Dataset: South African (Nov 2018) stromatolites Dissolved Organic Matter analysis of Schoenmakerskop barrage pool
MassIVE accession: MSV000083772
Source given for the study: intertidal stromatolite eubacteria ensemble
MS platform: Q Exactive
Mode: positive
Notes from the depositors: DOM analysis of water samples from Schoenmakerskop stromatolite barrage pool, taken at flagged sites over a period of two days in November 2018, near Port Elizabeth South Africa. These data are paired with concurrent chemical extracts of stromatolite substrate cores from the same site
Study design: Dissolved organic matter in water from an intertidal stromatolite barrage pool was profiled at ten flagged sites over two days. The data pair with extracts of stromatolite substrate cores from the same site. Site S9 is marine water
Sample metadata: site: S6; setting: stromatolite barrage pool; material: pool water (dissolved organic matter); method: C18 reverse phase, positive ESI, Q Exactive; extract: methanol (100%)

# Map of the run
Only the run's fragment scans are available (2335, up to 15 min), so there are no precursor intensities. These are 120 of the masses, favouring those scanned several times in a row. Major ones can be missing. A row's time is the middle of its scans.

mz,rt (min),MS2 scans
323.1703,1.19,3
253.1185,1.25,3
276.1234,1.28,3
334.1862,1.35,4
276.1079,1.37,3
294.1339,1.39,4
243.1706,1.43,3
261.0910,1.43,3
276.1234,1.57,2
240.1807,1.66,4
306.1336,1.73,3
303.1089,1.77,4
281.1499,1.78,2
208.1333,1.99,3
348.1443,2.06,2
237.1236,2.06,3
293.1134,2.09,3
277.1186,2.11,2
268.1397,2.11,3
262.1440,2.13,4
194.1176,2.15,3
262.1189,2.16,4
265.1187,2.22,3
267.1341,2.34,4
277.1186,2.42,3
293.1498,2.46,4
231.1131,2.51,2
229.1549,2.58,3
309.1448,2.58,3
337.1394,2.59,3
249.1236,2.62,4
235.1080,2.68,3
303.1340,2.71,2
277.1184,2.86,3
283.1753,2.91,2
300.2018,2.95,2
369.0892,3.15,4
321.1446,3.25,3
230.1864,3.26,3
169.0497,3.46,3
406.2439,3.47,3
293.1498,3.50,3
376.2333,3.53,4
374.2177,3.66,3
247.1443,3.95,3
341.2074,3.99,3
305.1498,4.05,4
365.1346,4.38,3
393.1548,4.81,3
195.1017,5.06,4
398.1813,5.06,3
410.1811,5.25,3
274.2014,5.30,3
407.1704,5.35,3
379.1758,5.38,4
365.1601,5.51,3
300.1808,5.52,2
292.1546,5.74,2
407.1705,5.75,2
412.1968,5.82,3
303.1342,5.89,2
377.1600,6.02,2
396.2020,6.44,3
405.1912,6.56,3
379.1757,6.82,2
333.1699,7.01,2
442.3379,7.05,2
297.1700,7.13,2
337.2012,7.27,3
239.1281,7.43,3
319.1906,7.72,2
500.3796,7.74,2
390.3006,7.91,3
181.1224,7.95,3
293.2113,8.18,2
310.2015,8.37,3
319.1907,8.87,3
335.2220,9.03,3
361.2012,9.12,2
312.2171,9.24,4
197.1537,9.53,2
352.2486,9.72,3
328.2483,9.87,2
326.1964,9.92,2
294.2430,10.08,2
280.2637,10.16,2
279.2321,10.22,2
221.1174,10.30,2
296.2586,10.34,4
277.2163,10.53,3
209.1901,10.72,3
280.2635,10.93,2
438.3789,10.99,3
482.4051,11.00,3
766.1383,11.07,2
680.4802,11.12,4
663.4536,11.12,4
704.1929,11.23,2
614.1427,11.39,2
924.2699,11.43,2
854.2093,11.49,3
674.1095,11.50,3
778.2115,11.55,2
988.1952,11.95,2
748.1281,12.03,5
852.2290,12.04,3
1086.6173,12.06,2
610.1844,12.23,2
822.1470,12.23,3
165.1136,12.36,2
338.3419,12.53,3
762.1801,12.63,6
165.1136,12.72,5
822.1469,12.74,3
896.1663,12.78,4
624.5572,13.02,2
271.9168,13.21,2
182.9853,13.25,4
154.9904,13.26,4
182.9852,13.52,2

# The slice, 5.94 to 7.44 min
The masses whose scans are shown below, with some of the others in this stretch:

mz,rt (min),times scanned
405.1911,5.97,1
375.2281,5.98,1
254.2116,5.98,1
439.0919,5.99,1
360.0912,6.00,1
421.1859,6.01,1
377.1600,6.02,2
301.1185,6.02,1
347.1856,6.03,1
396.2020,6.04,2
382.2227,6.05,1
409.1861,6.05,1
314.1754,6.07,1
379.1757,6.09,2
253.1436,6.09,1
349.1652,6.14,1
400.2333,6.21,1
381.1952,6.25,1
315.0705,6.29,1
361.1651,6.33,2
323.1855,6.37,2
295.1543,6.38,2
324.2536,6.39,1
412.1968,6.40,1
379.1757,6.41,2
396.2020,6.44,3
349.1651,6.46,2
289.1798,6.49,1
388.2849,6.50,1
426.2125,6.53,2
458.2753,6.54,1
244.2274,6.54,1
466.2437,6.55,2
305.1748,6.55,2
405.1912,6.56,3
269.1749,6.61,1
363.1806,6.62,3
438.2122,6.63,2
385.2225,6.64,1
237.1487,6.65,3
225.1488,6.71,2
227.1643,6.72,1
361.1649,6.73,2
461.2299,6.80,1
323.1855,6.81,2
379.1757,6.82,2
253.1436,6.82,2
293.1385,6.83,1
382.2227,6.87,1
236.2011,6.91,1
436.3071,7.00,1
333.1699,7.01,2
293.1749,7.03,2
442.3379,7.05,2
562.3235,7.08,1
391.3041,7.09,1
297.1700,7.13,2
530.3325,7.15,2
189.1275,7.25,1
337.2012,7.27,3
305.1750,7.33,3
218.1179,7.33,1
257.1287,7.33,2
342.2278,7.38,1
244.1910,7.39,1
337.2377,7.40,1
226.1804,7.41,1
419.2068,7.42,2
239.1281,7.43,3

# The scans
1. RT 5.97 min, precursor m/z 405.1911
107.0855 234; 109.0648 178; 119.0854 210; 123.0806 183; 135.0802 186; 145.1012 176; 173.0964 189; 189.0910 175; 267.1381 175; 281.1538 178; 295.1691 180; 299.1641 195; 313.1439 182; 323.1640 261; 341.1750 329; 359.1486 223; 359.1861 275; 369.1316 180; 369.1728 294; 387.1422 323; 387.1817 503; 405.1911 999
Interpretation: C22H29O7+; most likely C22H28O7 as [M+H]+. No structure assigned.
Annotated peaks:
405.1911 C22H29O7+ precursor
359.1861 C21H27O5+ (loss of CH2O2)
359.1486 C20H23O6+ (loss of C2H6O)
341.1750 C21H25O4+ (loss of CH2O2 + H2O)
323.1640 C21H23O3+
313.1439 C19H21O4+ (loss of C3H8O3)
299.1641 C19H23O3+
295.1691 C20H23O2+
281.1538 C19H21O2+
267.1381 C18H19O2+
189.0910 C12H13O2+
173.0964 C12H13O+
145.1012 C11H13+
135.0802 C9H11O+
119.0854 C9H11+
109.0648 C7H9O+
107.0855 C8H11+

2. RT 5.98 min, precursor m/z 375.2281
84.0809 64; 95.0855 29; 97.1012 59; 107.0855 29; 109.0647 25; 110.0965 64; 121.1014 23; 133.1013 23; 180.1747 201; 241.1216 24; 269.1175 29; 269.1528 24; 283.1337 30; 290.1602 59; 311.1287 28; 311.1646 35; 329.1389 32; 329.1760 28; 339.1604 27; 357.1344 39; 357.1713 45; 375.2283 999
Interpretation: Formula candidates: C21H31N2O4+ 0.23. By mass alone: 110.0965 C7H12N+, 109.0647 C7H9O+, 107.0855 C8H11+, 97.1012 C7H13+, 95.0855 C7H11+, 84.0809 C5H10N+.

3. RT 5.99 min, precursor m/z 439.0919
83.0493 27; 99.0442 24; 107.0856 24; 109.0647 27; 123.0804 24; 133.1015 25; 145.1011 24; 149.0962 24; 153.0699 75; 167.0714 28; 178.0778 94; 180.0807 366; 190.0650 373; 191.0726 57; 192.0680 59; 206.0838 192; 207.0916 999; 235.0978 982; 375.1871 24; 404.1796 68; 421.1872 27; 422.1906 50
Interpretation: Formula candidates: C17H19N4O8S+ 0.32.

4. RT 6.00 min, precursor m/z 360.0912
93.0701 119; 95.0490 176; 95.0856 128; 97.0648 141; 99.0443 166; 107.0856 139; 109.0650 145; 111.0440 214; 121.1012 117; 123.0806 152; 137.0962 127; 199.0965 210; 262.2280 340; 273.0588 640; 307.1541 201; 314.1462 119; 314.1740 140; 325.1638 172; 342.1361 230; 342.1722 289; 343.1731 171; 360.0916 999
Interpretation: C18H16ClFN3O2+; most likely C18H15ClFN3O2 as [M+H]+. No structure assigned. A better scan would help confirm this.
Annotated peaks:
360.0916 C18H16ClFN3O2+ precursor
273.0588 C15H11ClFN2+ (loss of C3H5NO2)
111.0440 C6H7O2+
107.0856 C8H11+
99.0443 C5H7O2+
97.0648 C6H9O+
95.0856 C7H11+
95.0490 C6H7O+

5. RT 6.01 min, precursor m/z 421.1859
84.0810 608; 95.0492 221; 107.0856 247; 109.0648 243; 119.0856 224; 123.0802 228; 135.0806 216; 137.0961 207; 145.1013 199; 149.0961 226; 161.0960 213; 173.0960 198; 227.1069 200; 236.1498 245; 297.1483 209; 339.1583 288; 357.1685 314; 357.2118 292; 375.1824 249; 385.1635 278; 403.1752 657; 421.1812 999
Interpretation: Formula candidates: C23H25N4O4+ 0.14. Mass differences fit H2O to 403.1752, 2 H2O to 385.1635, CH2O2 + H2O to 357.1685. By mass alone: 149.0961 C10H13O+, 145.1013 C11H13+, 137.0961 C9H13O+, 135.0806 C9H11O+, 119.0856 C9H11+, 109.0648 C7H9O+, 107.0856 C8H11+, 95.0492 C6H7O+, 84.0810 C5H10N+.

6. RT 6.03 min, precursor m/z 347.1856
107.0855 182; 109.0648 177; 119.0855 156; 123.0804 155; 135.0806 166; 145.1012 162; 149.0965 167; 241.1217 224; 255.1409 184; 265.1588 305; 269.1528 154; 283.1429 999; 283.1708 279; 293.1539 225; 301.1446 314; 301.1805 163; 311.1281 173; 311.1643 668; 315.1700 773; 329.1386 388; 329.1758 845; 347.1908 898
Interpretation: Mass differences fit H2O to 329.1758, 2 H2O to 311.1643, C2H6O to 301.1446, 3 H2O to 293.1539. By mass alone: 149.0965 C10H13O+, 145.1012 C11H13+, 135.0806 C9H11O+, 119.0855 C9H11+, 109.0648 C7H9O+, 107.0855 C8H11+.

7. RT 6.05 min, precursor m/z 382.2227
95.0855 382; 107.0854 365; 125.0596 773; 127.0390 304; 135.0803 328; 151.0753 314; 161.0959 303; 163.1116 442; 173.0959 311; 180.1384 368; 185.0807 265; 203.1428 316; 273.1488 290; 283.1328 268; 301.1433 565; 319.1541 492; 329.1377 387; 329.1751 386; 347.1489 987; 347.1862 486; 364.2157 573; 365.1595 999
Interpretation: Composition C20H32NO6+; not identified further.
Annotated peaks:
347.1862 C20H27O5+ (loss of H2O + NH3)
329.1751 C20H25O4+ (loss of 2 H2O + NH3)
319.1541 C18H23O5+
301.1433 C18H21O4+
283.1328 C18H19O3+
273.1488 C17H21O3+
203.1428 C14H19O+
185.0807 C9H13O4+
180.1384 C11H18NO+
173.0959 C12H13O+
163.1116 C11H15O+
161.0959 C11H13O+
151.0753 C9H11O2+
135.0803 C9H11O+
127.0390 C6H7O3+
125.0596 C7H9O2+
107.0854 C8H11+
95.0855 C7H11+

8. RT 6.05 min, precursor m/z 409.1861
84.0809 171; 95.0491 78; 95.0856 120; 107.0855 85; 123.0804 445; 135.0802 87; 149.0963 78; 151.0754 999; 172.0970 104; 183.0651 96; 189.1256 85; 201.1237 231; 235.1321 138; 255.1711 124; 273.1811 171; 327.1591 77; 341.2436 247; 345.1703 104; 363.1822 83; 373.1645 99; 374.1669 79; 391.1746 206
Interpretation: Mass differences fit H2O to 391.1746, CH2O2 + H2O to 345.1703. By mass alone: 172.0970 C8H14NO3+, 149.0963 C10H13O+, 135.0802 C9H11O+, 107.0855 C8H11+, 95.0856 C7H11+, 95.0491 C6H7O+, 84.0809 C5H10N+.

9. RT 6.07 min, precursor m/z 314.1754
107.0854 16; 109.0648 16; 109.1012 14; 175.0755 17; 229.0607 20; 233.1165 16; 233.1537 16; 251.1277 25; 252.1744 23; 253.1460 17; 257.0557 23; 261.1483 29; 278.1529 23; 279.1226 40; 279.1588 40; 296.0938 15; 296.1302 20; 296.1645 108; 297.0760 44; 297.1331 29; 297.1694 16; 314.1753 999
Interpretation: Tentative composition C19H24NO3+.
Annotated peaks:
314.1753 C19H24NO3+ precursor
296.1645 C19H22NO2+ (loss of H2O)
278.1529 C19H20NO+ (loss of 2 H2O)
261.1483 C16H21O3+ (loss of C3H3N)
253.1460 C17H19NO+•
252.1744 C18H22N+ (loss of CH2O3)
233.1537 C15H21O2+ (loss of C4H3NO)
233.1165 C14H17O3+ (loss of C5H7N)
175.0755 C11H11O2+
109.1012 C8H13+
109.0648 C7H9O+
107.0854 C8H11+

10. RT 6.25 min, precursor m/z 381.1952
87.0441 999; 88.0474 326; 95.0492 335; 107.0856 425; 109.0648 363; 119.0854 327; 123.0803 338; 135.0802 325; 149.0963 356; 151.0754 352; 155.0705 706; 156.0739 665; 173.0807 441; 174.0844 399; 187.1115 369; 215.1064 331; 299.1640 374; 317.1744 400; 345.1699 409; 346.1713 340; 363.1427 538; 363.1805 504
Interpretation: Tentative composition C16H30NO9+. What was isolated is the M+1 isotope of that ion.

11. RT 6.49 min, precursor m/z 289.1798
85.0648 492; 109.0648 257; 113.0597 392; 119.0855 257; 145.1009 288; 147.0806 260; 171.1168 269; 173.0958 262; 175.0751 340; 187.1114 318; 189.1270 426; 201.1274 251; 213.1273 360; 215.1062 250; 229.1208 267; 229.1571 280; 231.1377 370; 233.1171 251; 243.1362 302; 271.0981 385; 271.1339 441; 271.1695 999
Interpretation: Mass differences fit H2O to 271.1695, C4H8 to 233.1171. By mass alone: 171.1168 C13H15+, 145.1009 C11H13+, 119.0855 C9H11+, 113.0597 C6H9O2+, 109.0648 C7H9O+, 85.0648 C5H9O+.

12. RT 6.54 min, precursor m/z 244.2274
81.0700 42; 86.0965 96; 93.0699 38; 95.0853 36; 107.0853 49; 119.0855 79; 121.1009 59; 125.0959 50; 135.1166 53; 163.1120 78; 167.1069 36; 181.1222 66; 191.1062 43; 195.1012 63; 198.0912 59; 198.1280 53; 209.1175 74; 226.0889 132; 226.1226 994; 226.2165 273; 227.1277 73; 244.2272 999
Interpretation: Tentative composition C14H30NO2+.

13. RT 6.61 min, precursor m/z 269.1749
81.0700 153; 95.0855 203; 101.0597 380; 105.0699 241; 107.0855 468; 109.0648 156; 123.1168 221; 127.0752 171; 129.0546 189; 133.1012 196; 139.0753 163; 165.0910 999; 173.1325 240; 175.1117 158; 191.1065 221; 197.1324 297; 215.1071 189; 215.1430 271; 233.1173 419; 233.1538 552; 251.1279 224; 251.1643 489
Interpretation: Composition C15H25O4+; not identified further.
Annotated peaks:
251.1643 C15H23O3+ (loss of H2O)
233.1538 C15H21O2+ (loss of 2 H2O)
215.1430 C15H19O+ (loss of 3 H2O)
197.1324 C15H17+
191.1065 C12H15O2+
175.1117 C12H15O+
173.1325 C13H17+
165.0910 C10H13O2+
139.0753 C8H11O2+
129.0546 C6H9O3+
127.0752 C7H11O2+
123.1168 C9H15+
109.0648 C7H9O+
107.0855 C8H11+
105.0699 C8H9+
101.0597 C5H9O2+
95.0855 C7H11+
81.0700 C6H9+

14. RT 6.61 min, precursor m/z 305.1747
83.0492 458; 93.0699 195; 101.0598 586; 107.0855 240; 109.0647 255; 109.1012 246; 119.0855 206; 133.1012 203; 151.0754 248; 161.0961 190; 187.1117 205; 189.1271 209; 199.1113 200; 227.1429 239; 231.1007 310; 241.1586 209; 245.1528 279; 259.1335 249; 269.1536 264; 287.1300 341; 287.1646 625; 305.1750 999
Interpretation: Composition C18H25O4+; not identified further.
Annotated peaks:
305.1750 C18H25O4+ precursor
287.1646 C18H23O3+ (loss of H2O)
269.1536 C18H21O2+ (loss of 2 H2O)
259.1335 C16H19O3+ (loss of C2H6O)
245.1528 C16H21O2+ (loss of C2H4O2)
241.1586 C17H21O+ (loss of CH2O2 + H2O)
231.1007 C14H15O3+ (loss of C4H10O)
227.1429 C16H19O+ (loss of C2H6O3)
199.1113 C14H15O+
189.1271 C13H17O+
187.1117 C13H15O+
161.0961 C11H13O+
151.0754 C9H11O2+
119.0855 C9H11+
109.1012 C8H13+
109.0647 C7H9O+
107.0855 C8H11+
101.0598 C5H9O2+
93.0699 C7H9+
83.0492 C5H7O+

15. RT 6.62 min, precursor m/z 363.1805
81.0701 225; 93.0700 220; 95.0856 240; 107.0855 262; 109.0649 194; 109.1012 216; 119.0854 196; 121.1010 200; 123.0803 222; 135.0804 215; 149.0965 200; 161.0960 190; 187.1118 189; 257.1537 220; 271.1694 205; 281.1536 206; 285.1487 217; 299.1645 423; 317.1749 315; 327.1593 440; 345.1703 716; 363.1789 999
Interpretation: Composition C20H27O6+; not identified further.
Annotated peaks:
363.1789 C20H27O6+ precursor
345.1703 C20H25O5+ (loss of H2O)
327.1593 C20H23O4+ (loss of 2 H2O)
317.1749 C19H25O4+ (loss of CH2O2)
299.1645 C19H23O3+ (loss of CH2O2 + H2O)
285.1487 C18H21O3+ (loss of C2H6O3)
281.1536 C19H21O2+
271.1694 C18H23O2+ (loss of C2H4O4)
257.1537 C17H21O2+
187.1118 C13H15O+
161.0960 C11H13O+
149.0965 C10H13O+
135.0804 C9H11O+
119.0854 C9H11+
109.1012 C8H13+
109.0649 C7H9O+
107.0855 C8H11+
95.0856 C7H11+
93.0700 C7H9+
81.0701 C6H9+

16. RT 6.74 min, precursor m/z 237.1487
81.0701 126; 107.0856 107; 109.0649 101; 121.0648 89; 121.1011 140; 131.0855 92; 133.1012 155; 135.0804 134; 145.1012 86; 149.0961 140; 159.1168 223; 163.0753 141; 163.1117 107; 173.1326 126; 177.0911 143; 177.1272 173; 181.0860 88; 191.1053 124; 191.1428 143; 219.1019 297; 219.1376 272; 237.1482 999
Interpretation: C14H21O3+; most likely C14H20O3 as [M+H]+. No structure assigned.
Annotated peaks:
237.1482 C14H21O3+ precursor
219.1376 C14H19O2+ (loss of H2O)
191.1428 C13H19O+ (loss of CH2O2)
181.0860 C10H13O3+ (loss of C4H8)
177.1272 C12H17O+ (loss of C2H4O2)
177.0911 C11H13O2+ (loss of C3H8O)
173.1326 C13H17+ (loss of CH2O2 + H2O)
163.1117 C11H15O+ (loss of C3H6O2)
163.0753 C10H11O2+ (loss of C4H10O)
159.1168 C12H15+ (loss of C2H6O3)
149.0961 C10H13O+ (loss of C4H8O2)
145.1012 C11H13+ (loss of C3H8O3)
135.0804 C9H11O+
131.0855 C10H11+
121.0648 C8H9O+
109.0649 C7H9O+
107.0856 C8H11+
81.0701 C6H9+

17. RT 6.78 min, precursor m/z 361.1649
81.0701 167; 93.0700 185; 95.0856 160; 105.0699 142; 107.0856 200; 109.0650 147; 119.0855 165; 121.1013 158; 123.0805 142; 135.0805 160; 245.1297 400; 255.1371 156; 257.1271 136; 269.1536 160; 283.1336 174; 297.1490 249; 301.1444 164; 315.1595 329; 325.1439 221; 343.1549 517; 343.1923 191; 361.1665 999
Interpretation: Mass differences fit H2O to 343.1549, 2 H2O to 325.1439, CH2O2 to 315.1595, CH2O2 + H2O to 297.1490. By mass alone: 135.0805 C9H11O+, 119.0855 C9H11+, 109.0650 C7H9O+, 107.0856 C8H11+, 105.0699 C8H9+, 95.0856 C7H11+, 93.0700 C7H9+, 81.0701 C6H9+.

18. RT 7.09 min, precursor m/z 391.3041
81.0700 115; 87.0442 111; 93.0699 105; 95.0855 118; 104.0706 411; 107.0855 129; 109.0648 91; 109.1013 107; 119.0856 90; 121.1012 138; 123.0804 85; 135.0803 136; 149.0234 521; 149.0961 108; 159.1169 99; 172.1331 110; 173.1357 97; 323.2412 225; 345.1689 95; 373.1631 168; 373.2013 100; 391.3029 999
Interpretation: Tentative composition C24H40NO3+. What was isolated is the M+1 isotope of that ion.

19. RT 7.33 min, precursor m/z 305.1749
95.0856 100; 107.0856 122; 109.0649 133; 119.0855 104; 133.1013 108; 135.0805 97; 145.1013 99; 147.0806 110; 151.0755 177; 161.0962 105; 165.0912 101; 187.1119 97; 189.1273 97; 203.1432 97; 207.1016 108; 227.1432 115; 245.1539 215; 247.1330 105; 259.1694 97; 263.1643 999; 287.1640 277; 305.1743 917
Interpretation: Composition C18H25O4+; not identified further.
Annotated peaks:
305.1743 C18H25O4+ precursor
287.1640 C18H23O3+ (loss of H2O)
263.1643 C16H23O3+ (loss of C2H2O)
259.1694 C17H23O2+ (loss of CH2O2)
247.1330 C15H19O3+ (loss of C3H6O)
245.1539 C16H21O2+ (loss of C2H4O2)
227.1432 C16H19O+ (loss of C2H6O3)
207.1016 C12H15O3+ (loss of C6H10O)
203.1432 C14H19O+
189.1273 C13H17O+
187.1119 C13H15O+
165.0912 C10H13O2+
161.0962 C11H13O+
151.0755 C9H11O2+
147.0806 C10H11O+
145.1013 C11H13+
135.0805 C9H11O+
119.0855 C9H11+
109.0649 C7H9O+
107.0856 C8H11+
95.0856 C7H11+

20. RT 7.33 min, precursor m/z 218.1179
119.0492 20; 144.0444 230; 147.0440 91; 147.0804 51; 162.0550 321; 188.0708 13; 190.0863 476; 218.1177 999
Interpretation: C13H16NO2+; most likely C13H15NO2 as [M+H]+. No structure assigned.
Annotated peaks:
218.1177 C13H16NO2+ precursor
190.0863 C11H12NO2+ (loss of C2H4)
162.0550 C9H8NO2+ (loss of C4H8)
147.0804 C10H11O+ (loss of C3H5NO)
147.0440 C9H7O2+ (loss of C4H9N)
144.0444 C9H6NO+ (loss of C4H10O)
119.0492 C8H7O+ (loss of C5H9NO)
Chance of each structure for C13H15NO2 [M+H]+:
0.22 2,4-diethoxyquinoline, CCOc1cc(OCC)c2ccccc2n1
0.78 none of these

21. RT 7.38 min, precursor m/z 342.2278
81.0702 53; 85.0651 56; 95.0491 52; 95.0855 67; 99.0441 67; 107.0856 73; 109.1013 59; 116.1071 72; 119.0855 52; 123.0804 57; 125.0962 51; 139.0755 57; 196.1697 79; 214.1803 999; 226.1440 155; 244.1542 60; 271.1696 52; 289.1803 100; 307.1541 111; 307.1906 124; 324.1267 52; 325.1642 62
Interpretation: Tentative composition C18H32NO5+.
Annotated peaks:
307.1906 C18H27O4+ (loss of H2O + NH3)
289.1803 C18H25O3+ (loss of 2 H2O + NH3)
271.1696 C18H23O2+
244.1542 C12H22NO4+ (loss of C6H10O)
226.1440 C12H20NO3+
214.1803 C12H24NO2+
196.1697 C12H22NO+
139.0755 C8H11O2+
125.0962 C8H13O+
119.0855 C9H11+
109.1013 C8H13+
107.0856 C8H11+
99.0441 C5H7O2+
95.0855 C7H11+
95.0491 C6H7O+
85.0651 C5H9O+
81.0702 C6H9+

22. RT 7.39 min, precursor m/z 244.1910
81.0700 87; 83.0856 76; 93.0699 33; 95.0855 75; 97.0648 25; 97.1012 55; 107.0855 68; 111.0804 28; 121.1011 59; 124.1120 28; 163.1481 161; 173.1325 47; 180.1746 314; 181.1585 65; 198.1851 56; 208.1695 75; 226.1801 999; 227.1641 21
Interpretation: C13H26NO3+; most likely C13H25NO3 as [M+H]+. No structure assigned.
Annotated peaks:
226.1801 C13H24NO2+ (loss of H2O)
208.1695 C13H22NO+ (loss of 2 H2O)
198.1851 C12H24NO+ (loss of CH2O2)
181.1585 C12H21O+ (loss of CH5NO2)
180.1746 C12H22N+ (loss of CH2O2 + H2O)
173.1325 C13H17+
163.1481 C12H19+
107.0855 C8H11+
97.1012 C7H13+
95.0855 C7H11+
83.0856 C6H11+
81.0700 C6H9+
Chance of each structure for C13H25NO3 [M+H]+:
0.21 13-amino-13-oxotridecanoic acid, NC(=O)CCCCCCCCCCCC(=O)O (in silico)
0.79 none of these

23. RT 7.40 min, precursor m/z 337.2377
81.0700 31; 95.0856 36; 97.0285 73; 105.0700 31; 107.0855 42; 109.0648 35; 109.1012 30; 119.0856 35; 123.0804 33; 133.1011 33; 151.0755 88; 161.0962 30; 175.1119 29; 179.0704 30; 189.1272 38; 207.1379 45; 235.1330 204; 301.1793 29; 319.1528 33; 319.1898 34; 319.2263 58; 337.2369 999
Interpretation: Composition C20H33O4+; not identified further.
Annotated peaks:
337.2369 C20H33O4+ precursor
319.2263 C20H31O3+ (loss of H2O)
235.1330 C14H19O3+
207.1379 C13H19O2+
189.1272 C13H17O+
179.0704 C10H11O3+
175.1119 C12H15O+
161.0962 C11H13O+
151.0755 C9H11O2+
119.0856 C9H11+
109.1012 C8H13+
109.0648 C7H9O+
107.0855 C8H11+
105.0700 C8H9+
97.0285 C5H5O2+
95.0856 C7H11+
81.0700 C6H9+

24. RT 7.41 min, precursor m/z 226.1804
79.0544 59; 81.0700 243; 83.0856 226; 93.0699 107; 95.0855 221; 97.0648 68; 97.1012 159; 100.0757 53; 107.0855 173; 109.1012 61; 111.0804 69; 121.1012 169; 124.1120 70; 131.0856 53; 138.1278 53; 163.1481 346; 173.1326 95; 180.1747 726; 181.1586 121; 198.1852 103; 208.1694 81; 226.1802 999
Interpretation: Comes out with scan 22, and together they fit one molecule, C13H25NO3, as [M+H]+ there and [M+H-H2O]+ here. That would make the ion C13H24NO2+.
Annotated peaks:
226.1802 C13H24NO2+ precursor
208.1694 C13H22NO+ (loss of H2O)
181.1586 C12H21O+ (loss of CH3NO)
180.1747 C12H22N+ (loss of CH2O2)
173.1326 C13H17+ (loss of 2 H2O + NH3)
163.1481 C12H19+ (loss of CH5NO2)
138.1278 C9H16N+ (loss of C4H8O2)
131.0856 C10H11+
124.1120 C8H14N+
111.0804 C7H11O+
109.1012 C8H13+
107.0855 C8H11+
100.0757 C5H10NO+
97.1012 C7H13+
97.0648 C6H9O+
95.0855 C7H11+
93.0699 C7H9+
83.0856 C6H11+
81.0700 C6H9+
79.0544 C6H7+

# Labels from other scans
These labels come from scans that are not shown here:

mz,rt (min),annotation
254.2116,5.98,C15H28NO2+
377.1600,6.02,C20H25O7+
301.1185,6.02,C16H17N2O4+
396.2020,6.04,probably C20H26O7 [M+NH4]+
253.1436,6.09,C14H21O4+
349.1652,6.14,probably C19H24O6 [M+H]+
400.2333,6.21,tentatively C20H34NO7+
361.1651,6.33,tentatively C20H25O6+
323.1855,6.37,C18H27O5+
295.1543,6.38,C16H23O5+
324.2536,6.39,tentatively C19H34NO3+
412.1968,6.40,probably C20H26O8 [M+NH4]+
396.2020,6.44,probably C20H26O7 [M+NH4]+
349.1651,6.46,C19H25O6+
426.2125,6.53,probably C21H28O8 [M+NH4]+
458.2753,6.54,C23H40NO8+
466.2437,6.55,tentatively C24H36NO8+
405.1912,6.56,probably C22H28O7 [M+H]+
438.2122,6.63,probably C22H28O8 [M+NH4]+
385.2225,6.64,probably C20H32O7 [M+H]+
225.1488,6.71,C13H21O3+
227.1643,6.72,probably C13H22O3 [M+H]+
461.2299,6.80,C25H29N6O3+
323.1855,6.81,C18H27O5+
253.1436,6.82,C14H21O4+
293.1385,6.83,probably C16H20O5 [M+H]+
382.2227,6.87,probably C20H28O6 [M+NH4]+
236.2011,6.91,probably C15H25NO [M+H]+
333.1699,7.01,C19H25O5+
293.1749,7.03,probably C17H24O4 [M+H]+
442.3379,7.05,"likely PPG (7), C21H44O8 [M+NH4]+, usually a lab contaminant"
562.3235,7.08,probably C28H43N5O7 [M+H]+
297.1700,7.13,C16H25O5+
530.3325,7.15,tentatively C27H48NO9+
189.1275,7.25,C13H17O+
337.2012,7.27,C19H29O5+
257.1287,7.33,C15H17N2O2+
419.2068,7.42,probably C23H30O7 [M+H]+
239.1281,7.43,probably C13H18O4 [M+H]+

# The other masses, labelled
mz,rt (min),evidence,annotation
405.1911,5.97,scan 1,probably C22H28O7 [M+H]+
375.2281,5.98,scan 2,no label
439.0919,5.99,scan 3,no label
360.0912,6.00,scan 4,probably C18H15ClFN3O2 [M+H]+
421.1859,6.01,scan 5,no label
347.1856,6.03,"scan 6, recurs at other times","no label (perhaps background, or a peak's tail)"
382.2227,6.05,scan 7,C20H32NO6+
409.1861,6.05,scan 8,no label
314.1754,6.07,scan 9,tentatively C19H24NO3+
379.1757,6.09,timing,probably [M+H]+ of the molecule that gives 396.2020 (C20H26O7)
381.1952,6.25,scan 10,perhaps an isotope peak of C16H30NO9+
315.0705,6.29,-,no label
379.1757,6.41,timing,probably [M+H]+ of the molecule that gives 396.2020 (C20H26O7)
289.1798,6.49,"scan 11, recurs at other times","no label (perhaps background, or a peak's tail)"
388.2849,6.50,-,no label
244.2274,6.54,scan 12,tentatively C14H30NO2+
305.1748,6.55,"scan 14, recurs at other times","C18H25O4+ (perhaps background, or a peak's tail)"
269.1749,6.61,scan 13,C15H25O4+
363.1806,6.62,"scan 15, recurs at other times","C20H27O6+ (perhaps background, or a peak's tail)"
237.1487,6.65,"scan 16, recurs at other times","probably C14H20O3 [M+H]+ (perhaps background, or a peak's tail)"
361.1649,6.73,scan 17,no label
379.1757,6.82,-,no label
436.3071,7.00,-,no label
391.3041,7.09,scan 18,perhaps an isotope peak of C24H40NO3+
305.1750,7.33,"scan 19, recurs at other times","C18H25O4+ (perhaps background, or a peak's tail)"
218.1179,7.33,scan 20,probably C13H15NO2 [M+H]+
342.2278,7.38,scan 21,tentatively C18H32NO5+
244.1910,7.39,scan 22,probably C13H25NO3 [M+H]+
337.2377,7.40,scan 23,C20H33O4+
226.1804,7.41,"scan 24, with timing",probably [M+H-H2O]+ of the molecule that gives 244.1910 (C13H25NO3)

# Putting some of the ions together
- At 6.04 min, 2 masses probably come from one molecule, C20H26O7: 396.2020 [M+NH4]+ and 379.1757 [M+H]+.
- At 6.44 min, 2 masses probably come from one molecule, C20H26O7: 396.2020 [M+NH4]+ and 379.1757 [M+H]+.
- At 7.39 min, 2 masses probably come from one molecule, C13H25NO3: 244.1910 [M+H]+ and 226.1804 [M+H-H2O]+.